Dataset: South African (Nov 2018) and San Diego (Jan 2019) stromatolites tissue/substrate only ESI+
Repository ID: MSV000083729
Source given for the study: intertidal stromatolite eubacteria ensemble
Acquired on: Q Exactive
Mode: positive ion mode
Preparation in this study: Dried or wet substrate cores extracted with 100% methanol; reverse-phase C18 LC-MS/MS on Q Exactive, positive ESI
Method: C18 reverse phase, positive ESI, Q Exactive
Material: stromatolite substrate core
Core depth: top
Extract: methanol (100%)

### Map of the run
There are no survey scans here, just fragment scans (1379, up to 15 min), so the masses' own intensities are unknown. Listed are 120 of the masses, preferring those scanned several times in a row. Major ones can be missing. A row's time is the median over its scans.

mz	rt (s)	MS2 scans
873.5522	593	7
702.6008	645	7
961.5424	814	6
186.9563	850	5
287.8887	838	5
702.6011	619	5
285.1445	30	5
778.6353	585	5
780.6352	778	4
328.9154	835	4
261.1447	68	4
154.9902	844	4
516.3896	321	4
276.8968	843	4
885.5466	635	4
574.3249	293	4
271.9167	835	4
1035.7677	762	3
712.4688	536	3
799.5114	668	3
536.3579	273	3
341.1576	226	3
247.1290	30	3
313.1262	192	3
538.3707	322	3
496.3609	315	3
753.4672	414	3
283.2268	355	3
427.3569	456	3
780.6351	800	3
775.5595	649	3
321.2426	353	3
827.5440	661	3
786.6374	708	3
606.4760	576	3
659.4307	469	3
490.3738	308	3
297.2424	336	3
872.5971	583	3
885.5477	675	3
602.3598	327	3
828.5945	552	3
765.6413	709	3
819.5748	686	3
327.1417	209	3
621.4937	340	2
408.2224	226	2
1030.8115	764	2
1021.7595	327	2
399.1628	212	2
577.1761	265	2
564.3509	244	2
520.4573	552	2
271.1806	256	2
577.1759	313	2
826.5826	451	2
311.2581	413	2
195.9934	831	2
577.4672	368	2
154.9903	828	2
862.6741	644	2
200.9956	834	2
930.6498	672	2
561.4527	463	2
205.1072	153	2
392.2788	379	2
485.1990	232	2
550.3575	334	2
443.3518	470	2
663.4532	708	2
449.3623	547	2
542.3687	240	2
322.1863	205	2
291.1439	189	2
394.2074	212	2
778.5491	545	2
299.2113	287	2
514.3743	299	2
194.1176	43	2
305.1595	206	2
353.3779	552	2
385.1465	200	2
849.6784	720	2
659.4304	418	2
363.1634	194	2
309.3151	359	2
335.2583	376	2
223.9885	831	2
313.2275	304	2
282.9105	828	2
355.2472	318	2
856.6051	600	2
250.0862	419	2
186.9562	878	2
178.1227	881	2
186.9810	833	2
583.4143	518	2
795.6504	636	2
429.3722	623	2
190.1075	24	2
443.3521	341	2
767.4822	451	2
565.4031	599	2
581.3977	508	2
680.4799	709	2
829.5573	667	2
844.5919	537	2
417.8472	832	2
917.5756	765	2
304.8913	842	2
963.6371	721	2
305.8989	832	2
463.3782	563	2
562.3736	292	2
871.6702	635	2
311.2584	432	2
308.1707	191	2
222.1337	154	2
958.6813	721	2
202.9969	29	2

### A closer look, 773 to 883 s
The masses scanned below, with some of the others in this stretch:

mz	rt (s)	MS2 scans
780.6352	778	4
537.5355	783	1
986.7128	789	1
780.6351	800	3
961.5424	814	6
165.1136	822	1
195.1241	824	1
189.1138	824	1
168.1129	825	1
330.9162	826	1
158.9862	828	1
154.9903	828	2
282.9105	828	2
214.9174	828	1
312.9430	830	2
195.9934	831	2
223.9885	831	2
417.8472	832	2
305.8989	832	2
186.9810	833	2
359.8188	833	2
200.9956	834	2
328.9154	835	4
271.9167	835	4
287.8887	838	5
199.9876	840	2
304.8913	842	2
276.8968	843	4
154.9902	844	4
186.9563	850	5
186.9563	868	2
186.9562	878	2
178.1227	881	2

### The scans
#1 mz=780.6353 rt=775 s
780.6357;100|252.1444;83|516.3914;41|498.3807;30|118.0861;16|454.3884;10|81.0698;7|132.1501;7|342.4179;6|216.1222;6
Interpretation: Tentative composition C46H86NO8+. Estimated probability 0.62.
Peak assignments: 81.0698 = C6H9+; 118.0861 = C5H12NO2+; 216.1222 = C10H18NO4+; 252.1444 = C10H22NO6+; 454.3884 = C27H52NO4+; 498.3807 = C28H52NO6+; 516.3914 = C28H54NO7+; 780.6357 = precursor

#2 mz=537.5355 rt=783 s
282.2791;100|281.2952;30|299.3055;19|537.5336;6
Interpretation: [M+H]+ of C34H68N2O2; probably N-[2-(hexadecanoylamino)ethyl]hexadecanamide, CCCCCCCCCCCCCCCC(=O)NCCNC(=O)CCCCCCCCCCCCCCC or a near isomer. Estimated probability 0.73.
Peak assignments: 281.2952 = C18H37N2+; 282.2791 = C18H36NO+; 299.3055 = C18H39N2O+; 537.5336 = precursor

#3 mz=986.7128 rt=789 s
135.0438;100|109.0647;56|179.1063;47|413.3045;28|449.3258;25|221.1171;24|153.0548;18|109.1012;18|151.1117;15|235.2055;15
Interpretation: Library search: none. Formula: undetermined. Fragments with one fitting formula: 153.0548 C8H9O3+, 151.1117 C10H15O+, 109.1012 C8H13+, 109.0647 C7H9O+.

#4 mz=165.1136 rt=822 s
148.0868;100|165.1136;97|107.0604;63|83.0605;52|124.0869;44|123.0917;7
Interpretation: Ion formula C8H13N4+; adduct and structure open. Estimated probability 1.00.
Peak assignments: 83.0605 = C4H7N2+ (C4H6N2 lost); 107.0604 = C6H7N2+ (C2H6N2 lost); 123.0917 = C7H11N2+ (CH2N2 lost); 124.0869 = C6H10N3+ (C2H3N lost); 148.0868 = C8H10N3+ (NH3 lost); 165.1136 = precursor

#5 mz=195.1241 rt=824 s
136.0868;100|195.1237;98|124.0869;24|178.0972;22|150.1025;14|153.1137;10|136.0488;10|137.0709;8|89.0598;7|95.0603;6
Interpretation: Tentative composition C9H15N4O+. The call may need more than this one scan. Estimated probability 0.81.
Peak assignments: 95.0603 = C5H7N2+; 124.0869 = C6H10N3+ (C3H5NO lost); 136.0868 = C7H10N3+ (C2H5NO lost); 137.0709 = C7H9N2O+ (C2H6N2 lost); 150.1025 = C8H12N3+ (CH3NO lost); 153.1137 = C7H13N4+ (C2H2O lost); 178.0972 = C9H12N3O+ (NH3 lost); 195.1237 = precursor

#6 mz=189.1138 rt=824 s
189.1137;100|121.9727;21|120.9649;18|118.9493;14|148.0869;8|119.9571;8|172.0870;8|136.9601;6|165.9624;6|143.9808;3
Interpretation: Reads as inorganic or metal-containing ion. Estimated probability 0.80.

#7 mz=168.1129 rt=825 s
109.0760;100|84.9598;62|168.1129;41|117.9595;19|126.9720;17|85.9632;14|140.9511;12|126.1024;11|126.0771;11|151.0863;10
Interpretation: Tentative composition C8H14N3O+.

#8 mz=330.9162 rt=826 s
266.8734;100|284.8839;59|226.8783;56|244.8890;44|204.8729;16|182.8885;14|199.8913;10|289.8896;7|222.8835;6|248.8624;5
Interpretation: Reads as inorganic or metal-containing ion. Estimated probability 0.80.

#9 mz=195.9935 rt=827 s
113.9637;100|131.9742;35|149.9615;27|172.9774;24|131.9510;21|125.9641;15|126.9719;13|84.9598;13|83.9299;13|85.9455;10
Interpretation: Reads as inorganic or metal-containing ion. Estimated probability 0.80.

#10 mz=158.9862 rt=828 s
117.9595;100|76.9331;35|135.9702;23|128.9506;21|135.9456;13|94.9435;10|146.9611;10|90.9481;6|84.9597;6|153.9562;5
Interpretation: Reads as inorganic or metal-containing ion. Estimated probability 0.80.

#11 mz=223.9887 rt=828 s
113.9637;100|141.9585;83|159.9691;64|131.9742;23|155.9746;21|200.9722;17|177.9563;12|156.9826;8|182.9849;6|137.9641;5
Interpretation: Reads as inorganic or metal-containing ion. Estimated probability 0.80.

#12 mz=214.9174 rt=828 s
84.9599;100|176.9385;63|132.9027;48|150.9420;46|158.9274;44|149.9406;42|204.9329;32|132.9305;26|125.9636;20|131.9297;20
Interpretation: Reads as inorganic or metal-containing ion. Estimated probability 0.80.

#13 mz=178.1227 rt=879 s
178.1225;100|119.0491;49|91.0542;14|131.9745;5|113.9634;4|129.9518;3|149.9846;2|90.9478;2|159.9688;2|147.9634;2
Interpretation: Ion formula C11H16NO+; adduct and structure open. Estimated probability 1.00.
Structure candidates for C11H16NO [M]+, most likely first: 12% [(E)-2-(4-hydroxyphenyl)ethenyl]-trimethylazanium, C[N+](C)(C)C=Cc1ccc(O)cc1; 10% trimethyl(phenacyl)azanium, C[N+](C)(C)CC(=O)c1ccccc1; 6% trimethyl-(4-methylbenzoyl)azanium, Cc1ccc(C(=O)[N+](C)(C)C)cc1; 5% (2-formylphenyl)methyl-trimethylazanium, C[N+](C)(C)Cc1ccccc1C=O; 67% none of these
Peak assignments: 91.0542 = C7H7+ (C4H9NO lost); 119.0491 = C8H7O+ (C3H9N lost); 178.1225 = precursor

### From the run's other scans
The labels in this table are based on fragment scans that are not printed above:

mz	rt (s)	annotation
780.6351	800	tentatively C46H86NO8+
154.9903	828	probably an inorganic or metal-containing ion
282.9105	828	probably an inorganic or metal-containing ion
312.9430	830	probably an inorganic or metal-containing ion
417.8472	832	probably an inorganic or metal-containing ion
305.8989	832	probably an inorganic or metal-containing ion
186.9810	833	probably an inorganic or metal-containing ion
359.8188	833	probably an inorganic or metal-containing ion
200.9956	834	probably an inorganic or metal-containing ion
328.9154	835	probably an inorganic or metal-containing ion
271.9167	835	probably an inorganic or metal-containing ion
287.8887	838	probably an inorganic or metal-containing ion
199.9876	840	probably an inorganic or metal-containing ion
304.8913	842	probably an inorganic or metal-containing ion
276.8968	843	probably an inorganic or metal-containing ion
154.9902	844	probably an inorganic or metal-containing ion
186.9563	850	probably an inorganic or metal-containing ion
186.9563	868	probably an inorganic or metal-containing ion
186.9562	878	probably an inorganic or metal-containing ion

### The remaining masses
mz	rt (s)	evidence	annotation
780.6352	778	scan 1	tentatively C46H86NO8+
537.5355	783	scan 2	likely N-[2-(hexadecanoylamino)ethyl]hexadecanamide or an isomer, C34H68N2O2 [M+H]+, usually a lab contaminant
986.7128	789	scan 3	unknown
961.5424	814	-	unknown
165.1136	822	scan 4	C8H13N4+
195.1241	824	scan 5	tentatively C9H15N4O+
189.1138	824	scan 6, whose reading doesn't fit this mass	unknown
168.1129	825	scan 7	tentatively C8H14N3O+
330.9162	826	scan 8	probably an inorganic or metal-containing ion
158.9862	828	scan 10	probably an inorganic or metal-containing ion
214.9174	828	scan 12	probably an inorganic or metal-containing ion
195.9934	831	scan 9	probably an inorganic or metal-containing ion
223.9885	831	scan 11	probably an inorganic or metal-containing ion
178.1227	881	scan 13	C11H16NO+